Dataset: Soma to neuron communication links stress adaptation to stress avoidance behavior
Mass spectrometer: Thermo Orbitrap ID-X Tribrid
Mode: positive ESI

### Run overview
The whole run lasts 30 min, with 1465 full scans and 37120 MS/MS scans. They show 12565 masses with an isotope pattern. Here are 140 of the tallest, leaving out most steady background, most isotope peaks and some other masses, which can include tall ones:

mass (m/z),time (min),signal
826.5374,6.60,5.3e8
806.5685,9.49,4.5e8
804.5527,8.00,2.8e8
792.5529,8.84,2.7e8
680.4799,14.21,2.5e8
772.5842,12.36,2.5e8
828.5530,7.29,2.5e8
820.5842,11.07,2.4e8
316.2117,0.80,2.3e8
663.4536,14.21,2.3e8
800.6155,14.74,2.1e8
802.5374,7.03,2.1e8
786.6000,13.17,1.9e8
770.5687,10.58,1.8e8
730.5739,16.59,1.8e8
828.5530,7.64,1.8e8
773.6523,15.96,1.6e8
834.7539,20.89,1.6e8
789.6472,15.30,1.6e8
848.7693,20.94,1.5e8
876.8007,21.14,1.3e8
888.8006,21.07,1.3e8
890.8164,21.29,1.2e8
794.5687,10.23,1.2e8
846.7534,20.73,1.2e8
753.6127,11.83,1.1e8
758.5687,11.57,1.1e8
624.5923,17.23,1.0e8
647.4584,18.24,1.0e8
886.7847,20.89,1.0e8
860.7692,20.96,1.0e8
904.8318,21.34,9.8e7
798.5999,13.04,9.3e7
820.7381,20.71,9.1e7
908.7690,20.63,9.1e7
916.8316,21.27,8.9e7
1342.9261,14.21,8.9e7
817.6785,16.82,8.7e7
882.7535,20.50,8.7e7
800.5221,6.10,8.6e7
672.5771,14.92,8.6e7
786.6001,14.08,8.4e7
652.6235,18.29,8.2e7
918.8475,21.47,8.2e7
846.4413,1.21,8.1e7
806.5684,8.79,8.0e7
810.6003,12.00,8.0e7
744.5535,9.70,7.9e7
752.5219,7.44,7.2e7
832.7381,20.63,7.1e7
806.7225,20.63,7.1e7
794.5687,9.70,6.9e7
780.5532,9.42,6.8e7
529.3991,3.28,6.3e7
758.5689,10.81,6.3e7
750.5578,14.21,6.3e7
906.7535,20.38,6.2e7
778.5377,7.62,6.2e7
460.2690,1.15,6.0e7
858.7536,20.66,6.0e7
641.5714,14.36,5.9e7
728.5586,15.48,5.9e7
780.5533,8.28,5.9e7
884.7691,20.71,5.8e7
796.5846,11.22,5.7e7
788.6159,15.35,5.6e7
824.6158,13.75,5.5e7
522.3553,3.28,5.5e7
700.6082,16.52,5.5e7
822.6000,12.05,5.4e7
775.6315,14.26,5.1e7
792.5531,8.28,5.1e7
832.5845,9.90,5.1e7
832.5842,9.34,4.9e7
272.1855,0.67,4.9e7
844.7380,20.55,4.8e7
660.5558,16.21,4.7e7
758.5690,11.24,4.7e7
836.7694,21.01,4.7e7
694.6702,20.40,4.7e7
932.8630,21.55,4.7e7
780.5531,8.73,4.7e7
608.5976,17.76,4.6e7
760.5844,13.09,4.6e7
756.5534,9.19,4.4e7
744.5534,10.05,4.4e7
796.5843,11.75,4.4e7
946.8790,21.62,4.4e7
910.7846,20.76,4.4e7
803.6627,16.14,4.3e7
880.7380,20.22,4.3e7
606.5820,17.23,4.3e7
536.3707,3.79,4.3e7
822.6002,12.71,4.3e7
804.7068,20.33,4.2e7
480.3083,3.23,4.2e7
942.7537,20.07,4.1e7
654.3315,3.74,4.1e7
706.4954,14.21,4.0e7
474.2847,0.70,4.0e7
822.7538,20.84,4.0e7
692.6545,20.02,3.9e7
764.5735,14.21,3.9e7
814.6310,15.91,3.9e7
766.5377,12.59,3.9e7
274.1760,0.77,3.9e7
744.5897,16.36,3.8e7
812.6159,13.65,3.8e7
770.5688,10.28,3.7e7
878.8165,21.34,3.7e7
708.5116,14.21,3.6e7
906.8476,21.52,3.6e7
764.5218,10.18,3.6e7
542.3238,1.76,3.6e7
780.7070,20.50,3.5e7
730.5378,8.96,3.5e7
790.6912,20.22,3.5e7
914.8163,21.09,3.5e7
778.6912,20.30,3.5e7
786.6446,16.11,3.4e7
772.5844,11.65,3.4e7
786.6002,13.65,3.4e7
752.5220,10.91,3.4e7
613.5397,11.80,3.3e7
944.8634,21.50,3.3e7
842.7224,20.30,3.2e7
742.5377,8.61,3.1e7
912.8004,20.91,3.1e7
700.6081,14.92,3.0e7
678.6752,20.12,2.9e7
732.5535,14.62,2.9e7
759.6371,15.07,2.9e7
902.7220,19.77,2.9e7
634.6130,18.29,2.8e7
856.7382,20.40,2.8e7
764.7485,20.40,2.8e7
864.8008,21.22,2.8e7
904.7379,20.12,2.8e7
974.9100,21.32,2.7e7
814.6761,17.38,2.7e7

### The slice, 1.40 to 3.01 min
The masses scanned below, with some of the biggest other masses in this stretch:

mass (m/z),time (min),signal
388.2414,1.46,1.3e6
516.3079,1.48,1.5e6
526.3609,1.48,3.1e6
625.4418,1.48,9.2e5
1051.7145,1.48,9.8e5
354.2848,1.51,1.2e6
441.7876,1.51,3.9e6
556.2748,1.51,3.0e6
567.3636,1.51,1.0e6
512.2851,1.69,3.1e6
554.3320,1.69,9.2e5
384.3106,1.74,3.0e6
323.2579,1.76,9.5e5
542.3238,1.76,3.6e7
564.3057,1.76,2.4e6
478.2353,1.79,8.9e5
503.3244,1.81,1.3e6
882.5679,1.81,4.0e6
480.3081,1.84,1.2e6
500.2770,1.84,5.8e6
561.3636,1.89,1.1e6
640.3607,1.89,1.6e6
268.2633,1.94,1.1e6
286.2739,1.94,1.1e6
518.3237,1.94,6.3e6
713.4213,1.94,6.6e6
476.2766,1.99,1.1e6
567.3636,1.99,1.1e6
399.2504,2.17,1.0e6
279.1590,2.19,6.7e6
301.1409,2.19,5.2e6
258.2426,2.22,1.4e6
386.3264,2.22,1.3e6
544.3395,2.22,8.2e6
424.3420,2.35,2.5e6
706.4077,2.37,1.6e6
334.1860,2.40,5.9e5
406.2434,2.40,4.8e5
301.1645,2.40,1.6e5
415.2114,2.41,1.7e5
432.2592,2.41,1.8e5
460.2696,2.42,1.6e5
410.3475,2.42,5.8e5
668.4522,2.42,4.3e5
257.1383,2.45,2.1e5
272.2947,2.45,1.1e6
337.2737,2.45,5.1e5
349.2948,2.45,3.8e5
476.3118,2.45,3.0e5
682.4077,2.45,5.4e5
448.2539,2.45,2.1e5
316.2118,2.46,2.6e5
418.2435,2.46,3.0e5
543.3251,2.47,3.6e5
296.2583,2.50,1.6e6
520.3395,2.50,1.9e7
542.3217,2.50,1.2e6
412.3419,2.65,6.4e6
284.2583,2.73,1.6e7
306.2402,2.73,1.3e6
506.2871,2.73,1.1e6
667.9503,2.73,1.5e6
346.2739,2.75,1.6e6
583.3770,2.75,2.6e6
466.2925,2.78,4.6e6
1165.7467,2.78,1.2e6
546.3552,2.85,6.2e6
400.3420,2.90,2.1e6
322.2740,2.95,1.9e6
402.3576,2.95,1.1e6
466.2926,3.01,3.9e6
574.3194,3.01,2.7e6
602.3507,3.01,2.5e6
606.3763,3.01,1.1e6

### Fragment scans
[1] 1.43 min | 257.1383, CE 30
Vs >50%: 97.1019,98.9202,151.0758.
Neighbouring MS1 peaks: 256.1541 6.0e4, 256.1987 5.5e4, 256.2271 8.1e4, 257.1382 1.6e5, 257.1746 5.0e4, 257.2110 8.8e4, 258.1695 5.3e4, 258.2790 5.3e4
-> Best ion formula, uncertain: C13H21O5+. A better scan would help confirm this. The spectrum may be mixed.
Annotated peaks: 97.1019 C7H13+; 151.0758 C9H11O2+

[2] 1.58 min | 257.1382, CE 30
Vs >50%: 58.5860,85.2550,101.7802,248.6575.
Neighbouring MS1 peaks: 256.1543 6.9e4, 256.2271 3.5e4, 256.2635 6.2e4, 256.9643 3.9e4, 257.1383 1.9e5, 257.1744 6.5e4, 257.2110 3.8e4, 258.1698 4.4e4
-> The ion is C13H21O5+. This ion alone may not settle the call. Much of the strong signal is not assigned to this ion. The spectrum may be mixed.

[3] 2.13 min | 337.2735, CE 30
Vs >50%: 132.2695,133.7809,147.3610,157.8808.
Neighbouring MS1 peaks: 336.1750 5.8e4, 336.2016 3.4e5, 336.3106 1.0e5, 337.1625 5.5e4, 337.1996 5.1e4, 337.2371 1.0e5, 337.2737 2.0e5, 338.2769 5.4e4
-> The ion is C21H37O3+. A better scan would help confirm this. Much of the strong signal is not assigned to this ion. The spectrum may be mixed.

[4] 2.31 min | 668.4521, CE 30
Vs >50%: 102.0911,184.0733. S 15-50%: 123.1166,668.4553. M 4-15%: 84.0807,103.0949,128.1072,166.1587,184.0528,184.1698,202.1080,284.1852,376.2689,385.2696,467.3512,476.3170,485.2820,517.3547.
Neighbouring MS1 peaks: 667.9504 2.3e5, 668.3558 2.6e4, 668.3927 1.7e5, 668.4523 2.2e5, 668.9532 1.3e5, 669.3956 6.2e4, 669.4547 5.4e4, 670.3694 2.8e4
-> Low-mass fragments fit 166.1587 C11H20N+, 123.1166 C9H15+, 102.0911 C5H12NO+, 84.0807 C5H10N+. The spectrum may be mixed.

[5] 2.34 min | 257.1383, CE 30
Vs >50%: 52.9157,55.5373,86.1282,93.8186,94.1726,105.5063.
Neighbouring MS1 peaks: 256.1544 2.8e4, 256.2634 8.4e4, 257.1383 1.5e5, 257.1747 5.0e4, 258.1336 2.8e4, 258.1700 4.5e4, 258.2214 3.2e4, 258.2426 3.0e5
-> Best ion formula, uncertain: C13H21O5+. This ion alone may not settle the call. Much of the strong signal is not assigned to this ion.

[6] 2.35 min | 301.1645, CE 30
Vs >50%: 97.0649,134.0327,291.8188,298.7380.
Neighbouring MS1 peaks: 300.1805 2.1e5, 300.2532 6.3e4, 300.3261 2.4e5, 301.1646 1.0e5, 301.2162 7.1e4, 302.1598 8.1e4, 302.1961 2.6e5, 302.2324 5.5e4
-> Best ion formula, uncertain: C15H25O6+. This ion alone may not settle the call. The spectrum may be mixed.

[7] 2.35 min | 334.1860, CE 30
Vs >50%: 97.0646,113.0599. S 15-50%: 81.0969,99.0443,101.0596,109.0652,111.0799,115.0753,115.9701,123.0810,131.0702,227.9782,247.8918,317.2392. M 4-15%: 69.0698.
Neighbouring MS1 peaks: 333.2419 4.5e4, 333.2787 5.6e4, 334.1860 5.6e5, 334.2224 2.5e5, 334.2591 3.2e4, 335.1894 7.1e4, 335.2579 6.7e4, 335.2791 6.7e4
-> Likely formula C15H24O7 ([M+NH4]+, ion C15H28NO7+).
Annotated peaks: 69.0698 C5H9+; 97.0646 C6H9O+; 99.0443 C5H7O2+; 101.0596 C5H9O2+; 109.0652 C7H9O+; 111.0799 C7H11O+; 113.0599 C6H9O2+; 115.0753 C6H11O2+; 123.0810 C8H11O+; 131.0702 C6H11O3+

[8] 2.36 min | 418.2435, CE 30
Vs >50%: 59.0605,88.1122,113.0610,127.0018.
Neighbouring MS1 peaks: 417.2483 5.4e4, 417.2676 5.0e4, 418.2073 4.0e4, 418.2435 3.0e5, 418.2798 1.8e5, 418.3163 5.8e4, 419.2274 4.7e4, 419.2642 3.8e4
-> Best ion formula, uncertain: C20H36NO8+. A better scan would help confirm this.
Annotated peaks: 88.1122 C5H14N+; 127.0018 C5H3O4+

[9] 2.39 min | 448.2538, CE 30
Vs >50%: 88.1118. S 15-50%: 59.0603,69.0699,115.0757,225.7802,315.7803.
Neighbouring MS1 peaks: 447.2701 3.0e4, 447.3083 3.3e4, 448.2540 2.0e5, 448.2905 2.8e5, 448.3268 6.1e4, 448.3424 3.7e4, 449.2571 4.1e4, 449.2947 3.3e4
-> Low-mass fragments fit 88.1118 C5H14N+, 69.0699 C5H9+, 59.0603 C2H7N2+. The spectrum may be mixed.

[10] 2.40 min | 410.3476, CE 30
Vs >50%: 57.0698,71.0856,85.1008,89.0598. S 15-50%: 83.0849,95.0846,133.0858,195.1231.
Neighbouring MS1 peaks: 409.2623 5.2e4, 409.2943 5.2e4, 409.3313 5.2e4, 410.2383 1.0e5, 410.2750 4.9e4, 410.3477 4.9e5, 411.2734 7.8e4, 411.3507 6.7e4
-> Likely formula C21H44O6 ([M+NH4]+, ion C21H48NO6+). Likely class: Organooxygen compounds.
Annotated peaks: 57.0698 C4H9+; 71.0856 C5H11+; 83.0849 C6H11+; 85.1008 C6H13+; 95.0846 C7H11+; 195.1231 C8H19O5+
Chance of each structure for C21H44O6 [M+NH4]+: CCCCCCCCCCOCC(C)OCCOCCOCCOCCO (in silico) 9%; CCCCCCCCCCOCCCOCCOCCOCCOCCO (in silico) 5%; none of these 86%

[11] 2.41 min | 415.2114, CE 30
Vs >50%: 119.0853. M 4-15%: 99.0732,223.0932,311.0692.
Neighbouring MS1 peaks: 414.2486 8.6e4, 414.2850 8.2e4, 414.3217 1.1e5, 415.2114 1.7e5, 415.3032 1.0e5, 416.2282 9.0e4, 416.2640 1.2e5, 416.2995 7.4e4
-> The ion is C24H31O6+. The spectrum may be mixed.
Annotated peaks: 119.0853 C9H11+

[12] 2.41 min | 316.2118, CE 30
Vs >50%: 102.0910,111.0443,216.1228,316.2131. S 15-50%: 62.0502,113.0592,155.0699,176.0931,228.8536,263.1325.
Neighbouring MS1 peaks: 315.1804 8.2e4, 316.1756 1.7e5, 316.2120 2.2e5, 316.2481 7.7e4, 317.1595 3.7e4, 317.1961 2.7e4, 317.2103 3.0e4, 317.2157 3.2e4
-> Best ion formula, uncertain: C16H30NO5+. The spectrum may be mixed.
Annotated peaks: 102.0910 C5H12NO+; 111.0443 C6H7O2+; 113.0592 C6H9O2+; 155.0699 C8H11O3+; 216.1228 C10H18NO4+; 316.2131 C16H30NO5+ precursor
Chance of each structure for C16H29NO5 [M+H]+: COC(=O)CCC(=O)OCCN1C(C)(C)CC(O)CC1(C)C 46%; none of these 54%

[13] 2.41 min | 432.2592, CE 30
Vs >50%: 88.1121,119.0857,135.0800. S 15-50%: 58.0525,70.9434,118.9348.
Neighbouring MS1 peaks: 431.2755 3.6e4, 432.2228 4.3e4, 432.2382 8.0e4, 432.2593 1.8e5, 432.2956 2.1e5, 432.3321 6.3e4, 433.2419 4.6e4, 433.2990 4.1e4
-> Low-mass fragments fit 135.0800 C9H11O+, 119.0857 C9H11+, 88.1121 C5H14N+. The spectrum may be mixed.

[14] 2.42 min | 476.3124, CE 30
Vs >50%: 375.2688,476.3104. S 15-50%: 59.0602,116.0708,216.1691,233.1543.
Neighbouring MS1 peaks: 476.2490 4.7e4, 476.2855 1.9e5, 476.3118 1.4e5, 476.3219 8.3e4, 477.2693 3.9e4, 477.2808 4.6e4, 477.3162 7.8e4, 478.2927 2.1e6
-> Best ion formula, uncertain: C26H42N3O5+. A better scan would help confirm this. The spectrum may be mixed.

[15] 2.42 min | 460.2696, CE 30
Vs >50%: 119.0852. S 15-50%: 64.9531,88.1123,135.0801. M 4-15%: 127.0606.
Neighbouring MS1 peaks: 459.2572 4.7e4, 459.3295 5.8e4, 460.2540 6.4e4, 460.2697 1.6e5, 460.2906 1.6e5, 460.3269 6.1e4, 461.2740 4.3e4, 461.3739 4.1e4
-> Best ion formula, uncertain: C26H38NO6+. A better scan would help confirm this. The spectrum may be mixed.
Annotated peaks: 119.0852 C9H11+; 135.0801 C9H11O+

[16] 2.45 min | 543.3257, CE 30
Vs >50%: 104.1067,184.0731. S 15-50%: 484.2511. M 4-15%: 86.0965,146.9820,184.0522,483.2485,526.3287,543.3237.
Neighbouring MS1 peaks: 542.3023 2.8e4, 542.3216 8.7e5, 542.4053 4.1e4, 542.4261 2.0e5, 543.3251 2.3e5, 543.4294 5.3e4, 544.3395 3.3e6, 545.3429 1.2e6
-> The ion is C26H50NNaO7P+. Likely class: Glycerophospholipids. The selected precursor is its M+1 isotope peak.

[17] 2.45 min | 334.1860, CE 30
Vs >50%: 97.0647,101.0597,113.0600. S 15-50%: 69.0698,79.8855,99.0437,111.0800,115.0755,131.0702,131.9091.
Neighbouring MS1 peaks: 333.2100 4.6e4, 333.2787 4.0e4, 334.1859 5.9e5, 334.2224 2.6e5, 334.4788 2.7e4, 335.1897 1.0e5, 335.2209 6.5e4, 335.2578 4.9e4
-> Likely formula C15H24O7 ([M+NH4]+, ion C15H28NO7+).
Annotated peaks: 69.0698 C5H9+; 97.0647 C6H9O+; 99.0437 C5H7O2+; 101.0597 C5H9O2+; 111.0800 C7H11O+; 113.0600 C6H9O2+; 115.0755 C6H11O2+; 131.0702 C6H11O3+

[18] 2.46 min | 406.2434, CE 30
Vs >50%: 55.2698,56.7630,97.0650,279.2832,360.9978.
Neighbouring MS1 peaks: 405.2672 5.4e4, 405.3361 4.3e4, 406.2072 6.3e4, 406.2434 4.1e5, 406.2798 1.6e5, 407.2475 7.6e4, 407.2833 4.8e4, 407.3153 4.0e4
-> Best ion formula, uncertain: C19H36NO8+. Much of the strong signal is not assigned to this ion.

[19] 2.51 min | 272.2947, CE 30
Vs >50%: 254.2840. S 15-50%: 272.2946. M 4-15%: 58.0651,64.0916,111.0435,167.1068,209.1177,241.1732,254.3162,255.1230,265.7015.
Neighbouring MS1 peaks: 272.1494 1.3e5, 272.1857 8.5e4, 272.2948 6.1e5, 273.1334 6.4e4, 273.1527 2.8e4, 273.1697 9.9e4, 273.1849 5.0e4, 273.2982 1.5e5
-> Likely formula C17H37NO ([M+H]+, ion C17H38NO+).
Annotated peaks: 58.0651 C3H8N+; 254.2840 C17H36N+ (H2O lost); 272.2946 C17H38NO+ precursor

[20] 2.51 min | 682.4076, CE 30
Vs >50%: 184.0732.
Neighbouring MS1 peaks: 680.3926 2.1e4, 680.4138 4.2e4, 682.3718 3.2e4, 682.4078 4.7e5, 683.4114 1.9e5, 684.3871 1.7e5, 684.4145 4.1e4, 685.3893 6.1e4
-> Tentatively the lipid PS 30:4 (C36H62NO10P, [M+H-H2O]+). A better scan would help confirm this.
Annotated peaks: 184.0732 C5H15NO4P+

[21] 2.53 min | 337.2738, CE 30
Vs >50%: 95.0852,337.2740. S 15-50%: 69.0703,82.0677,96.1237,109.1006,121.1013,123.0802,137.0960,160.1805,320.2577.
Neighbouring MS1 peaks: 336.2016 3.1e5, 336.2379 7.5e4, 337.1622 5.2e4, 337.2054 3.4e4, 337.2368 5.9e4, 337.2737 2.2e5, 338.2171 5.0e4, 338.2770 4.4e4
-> Best ion formula, uncertain: C21H37O3+.
Annotated peaks: 69.0703 C5H9+; 95.0852 C7H11+; 109.1006 C8H13+; 121.1013 C9H13+; 123.0802 C8H11O+; 137.0960 C9H13O+; 337.2740 C21H37O3+ precursor
Chance of each structure for C21H36O3 [M+H]+: Plakortone C, CCC=CC(CC)CC(C)CC1(CC)CC2(CC)OC(=O)CC2O1 13%; 13-(3-methyl-5-propylfuran-2-yl)tridecanoic acid, CCCc1cc(C)c(CCCCCCCCCCCCC(=O)O)o1 4%; none of these 83%

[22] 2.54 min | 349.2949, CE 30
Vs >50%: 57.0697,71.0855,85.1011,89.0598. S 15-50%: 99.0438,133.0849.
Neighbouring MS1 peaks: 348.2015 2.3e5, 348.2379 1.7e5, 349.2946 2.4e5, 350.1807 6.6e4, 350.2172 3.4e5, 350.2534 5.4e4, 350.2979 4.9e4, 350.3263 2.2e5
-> [M+H]+ of C19H40O5; a weak lead is 2-[2-[2-(2-undecoxyethoxy)ethoxy]ethoxy]ethanol, CCCCCCCCCCCOCCOCCOCCOCCO or something close to it. Likely class: Organooxygen compounds.
Annotated peaks: 57.0697 C4H9+; 71.0855 C5H11+; 85.1011 C6H13+; 99.0438 C5H7O2+

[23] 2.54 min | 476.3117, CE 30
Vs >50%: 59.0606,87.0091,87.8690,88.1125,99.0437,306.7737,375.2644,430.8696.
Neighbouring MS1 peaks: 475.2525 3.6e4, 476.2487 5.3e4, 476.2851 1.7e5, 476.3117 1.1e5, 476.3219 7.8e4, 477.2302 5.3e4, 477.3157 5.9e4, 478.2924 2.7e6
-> Best ion formula, uncertain: C26H42N3O5+. The spectrum may be mixed.
Annotated peaks: 59.0606 C2H7N2+; 88.1125 C5H14N+; 99.0437 C5H7O2+; 375.2644 C22H35N2O3+

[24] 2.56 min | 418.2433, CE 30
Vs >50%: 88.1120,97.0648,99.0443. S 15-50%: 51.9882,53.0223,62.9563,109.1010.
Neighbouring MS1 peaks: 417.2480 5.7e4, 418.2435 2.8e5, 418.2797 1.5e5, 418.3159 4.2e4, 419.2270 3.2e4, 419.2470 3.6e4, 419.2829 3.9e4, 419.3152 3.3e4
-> Best ion formula, uncertain: C20H36NO8+. A better scan would help confirm this.
Annotated peaks: 88.1120 C5H14N+; 97.0648 C6H9O+; 99.0443 C5H7O2+; 109.1010 C8H13+

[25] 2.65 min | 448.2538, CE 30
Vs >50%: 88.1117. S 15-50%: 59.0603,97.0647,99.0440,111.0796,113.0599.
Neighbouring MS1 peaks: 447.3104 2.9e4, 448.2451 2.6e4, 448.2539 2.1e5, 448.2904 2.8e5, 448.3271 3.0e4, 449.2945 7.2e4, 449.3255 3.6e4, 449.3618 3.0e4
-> Low-mass fragments fit 113.0599 C6H9O2+, 99.0440 C5H7O2+, 97.0647 C6H9O+, 88.1117 C5H14N+, 59.0603 C2H7N2+. The spectrum may be mixed.

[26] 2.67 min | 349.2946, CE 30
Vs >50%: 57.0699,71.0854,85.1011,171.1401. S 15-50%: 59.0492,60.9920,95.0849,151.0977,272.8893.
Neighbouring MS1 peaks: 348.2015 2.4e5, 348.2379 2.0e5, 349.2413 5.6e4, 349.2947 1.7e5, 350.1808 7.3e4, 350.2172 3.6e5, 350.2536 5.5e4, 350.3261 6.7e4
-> Best ion formula, uncertain: C19H41O5+.
Annotated peaks: 57.0699 C4H9+; 59.0492 C3H7O+; 60.9920 CHO3+; 71.0854 C5H11+; 85.1011 C6H13+; 95.0849 C7H11+

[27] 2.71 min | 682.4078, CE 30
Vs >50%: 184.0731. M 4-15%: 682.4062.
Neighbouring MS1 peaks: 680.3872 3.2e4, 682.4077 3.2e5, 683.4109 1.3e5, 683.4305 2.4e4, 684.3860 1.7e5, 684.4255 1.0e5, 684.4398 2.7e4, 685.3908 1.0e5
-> Likely the lipid PS 30:4 (C36H62NO10P, [M+H-H2O]+). A better scan would help confirm this.
Annotated peaks: 184.0731 C5H15NO4P+; 682.4062 C36H61NO9P+ precursor

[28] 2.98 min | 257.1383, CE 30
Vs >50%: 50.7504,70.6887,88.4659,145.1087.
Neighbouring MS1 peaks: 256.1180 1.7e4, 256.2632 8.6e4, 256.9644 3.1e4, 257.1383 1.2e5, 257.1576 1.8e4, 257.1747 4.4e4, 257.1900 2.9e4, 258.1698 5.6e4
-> Best ion formula, uncertain: C13H21O5+. This ion alone may not settle the call. Much of the strong signal is not assigned to this ion. The spectrum may be mixed.

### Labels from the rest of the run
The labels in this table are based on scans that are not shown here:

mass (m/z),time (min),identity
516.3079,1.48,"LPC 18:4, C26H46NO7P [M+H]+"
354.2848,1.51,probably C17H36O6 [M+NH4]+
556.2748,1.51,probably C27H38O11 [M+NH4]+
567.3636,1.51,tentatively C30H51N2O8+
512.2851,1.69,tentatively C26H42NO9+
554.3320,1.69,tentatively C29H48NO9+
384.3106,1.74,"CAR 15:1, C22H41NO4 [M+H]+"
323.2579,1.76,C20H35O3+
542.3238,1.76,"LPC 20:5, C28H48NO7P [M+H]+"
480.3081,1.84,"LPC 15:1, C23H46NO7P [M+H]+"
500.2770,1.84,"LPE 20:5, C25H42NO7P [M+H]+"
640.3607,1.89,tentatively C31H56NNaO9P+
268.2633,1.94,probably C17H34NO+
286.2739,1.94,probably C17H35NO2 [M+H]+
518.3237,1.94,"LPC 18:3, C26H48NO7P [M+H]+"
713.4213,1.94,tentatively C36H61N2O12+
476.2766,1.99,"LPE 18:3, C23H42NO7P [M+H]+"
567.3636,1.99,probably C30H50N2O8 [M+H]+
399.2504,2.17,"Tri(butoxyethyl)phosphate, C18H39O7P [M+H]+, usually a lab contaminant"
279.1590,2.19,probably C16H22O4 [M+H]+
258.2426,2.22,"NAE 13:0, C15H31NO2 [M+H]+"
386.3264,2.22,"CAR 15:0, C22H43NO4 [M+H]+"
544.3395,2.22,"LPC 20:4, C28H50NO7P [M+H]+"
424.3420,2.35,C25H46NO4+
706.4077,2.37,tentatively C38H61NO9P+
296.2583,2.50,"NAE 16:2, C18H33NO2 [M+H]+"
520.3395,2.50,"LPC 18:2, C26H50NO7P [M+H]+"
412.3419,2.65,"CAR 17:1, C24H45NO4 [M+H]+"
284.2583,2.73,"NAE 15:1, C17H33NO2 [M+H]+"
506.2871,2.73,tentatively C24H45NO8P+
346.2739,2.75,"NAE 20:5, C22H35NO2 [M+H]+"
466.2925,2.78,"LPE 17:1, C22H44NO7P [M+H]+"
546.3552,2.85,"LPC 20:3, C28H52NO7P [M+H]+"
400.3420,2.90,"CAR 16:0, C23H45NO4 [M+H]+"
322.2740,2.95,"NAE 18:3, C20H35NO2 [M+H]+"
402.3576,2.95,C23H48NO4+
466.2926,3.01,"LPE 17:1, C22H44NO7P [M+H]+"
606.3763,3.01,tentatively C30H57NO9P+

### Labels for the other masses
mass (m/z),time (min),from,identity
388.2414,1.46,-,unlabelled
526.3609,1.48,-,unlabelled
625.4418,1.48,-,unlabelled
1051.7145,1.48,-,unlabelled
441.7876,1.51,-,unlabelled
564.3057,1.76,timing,probably [M+Na]+ of the molecule that gives 542.3238 (LPC 20:5)
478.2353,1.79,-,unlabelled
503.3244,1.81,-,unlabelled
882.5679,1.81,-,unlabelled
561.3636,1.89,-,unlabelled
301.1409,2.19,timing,probably [M+Na]+ of the molecule that gives 279.1590 (C16H22O4)
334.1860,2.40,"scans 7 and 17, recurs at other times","probably C15H24O7 [M+NH4]+ (perhaps background, or a peak's tail)"
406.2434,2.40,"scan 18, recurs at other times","tentatively C19H36NO8+ (the spectrum may be mixed) (perhaps background, or a peak's tail)"
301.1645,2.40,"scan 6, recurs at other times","tentatively C15H25O6+ (the spectrum may be mixed) (perhaps background, or a peak's tail)"
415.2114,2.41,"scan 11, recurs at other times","C24H31O6+ (the spectrum may be mixed) (perhaps background, or a peak's tail)"
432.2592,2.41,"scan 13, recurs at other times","unlabelled (perhaps background, or a peak's tail)"
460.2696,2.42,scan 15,tentatively C26H38NO6+ (the spectrum may be mixed)
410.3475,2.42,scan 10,probably C21H44O6 [M+NH4]+
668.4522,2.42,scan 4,unlabelled
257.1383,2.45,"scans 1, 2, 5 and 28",tentatively C13H21O5+ (the spectrum may be mixed)
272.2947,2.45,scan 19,probably C17H37NO [M+H]+
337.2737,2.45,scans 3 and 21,probably C21H37O3+ (the spectrum may be mixed)
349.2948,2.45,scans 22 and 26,"tentatively 2-[2-[2-(2-undecoxyethoxy)ethoxy]ethoxy]ethanol or an isomer, C19H40O5 [M+H]+, usually a lab contaminant"
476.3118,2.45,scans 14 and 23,tentatively C26H42N3O5+ (the spectrum may be mixed)
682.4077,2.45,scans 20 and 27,"likely PS 30:4, C36H62NO10P [M+H-H2O]+"
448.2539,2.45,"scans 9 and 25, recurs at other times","unlabelled (perhaps background, or a peak's tail)"
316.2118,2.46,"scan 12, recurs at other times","tentatively C16H30NO5+ (the spectrum may be mixed) (perhaps background, or a peak's tail)"
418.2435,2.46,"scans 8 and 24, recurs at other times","tentatively C20H36NO8+ (perhaps background, or a peak's tail)"
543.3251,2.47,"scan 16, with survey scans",probably an isotope peak of 542.3217
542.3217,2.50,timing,probably [M+Na]+ of the molecule that gives 520.3395 (LPC 18:2)
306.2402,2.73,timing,probably [M+Na]+ of the molecule that gives 284.2583 (NAE 15:1)
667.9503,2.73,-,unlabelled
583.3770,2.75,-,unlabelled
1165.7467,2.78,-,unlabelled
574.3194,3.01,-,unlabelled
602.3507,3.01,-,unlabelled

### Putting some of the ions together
- At 1.76 min, 2 masses probably come from one molecule, LPC 20:5 (C28H48NO7P): 542.3238 [M+H]+ and 564.3057 [M+Na]+.
- At 2.19 min, 2 masses probably come from one molecule, C16H22O4: 279.1590 [M+H]+ and 301.1409 [M+Na]+.
- At 2.50 min, 2 masses probably come from one molecule, LPC 18:2 (C26H50NO7P): 520.3395 [M+H]+ and 542.3217 [M+Na]+.
- At 2.73 min, 2 masses probably come from one molecule, NAE 15:1 (C17H33NO2): 284.2583 [M+H]+ and 306.2402 [M+Na]+.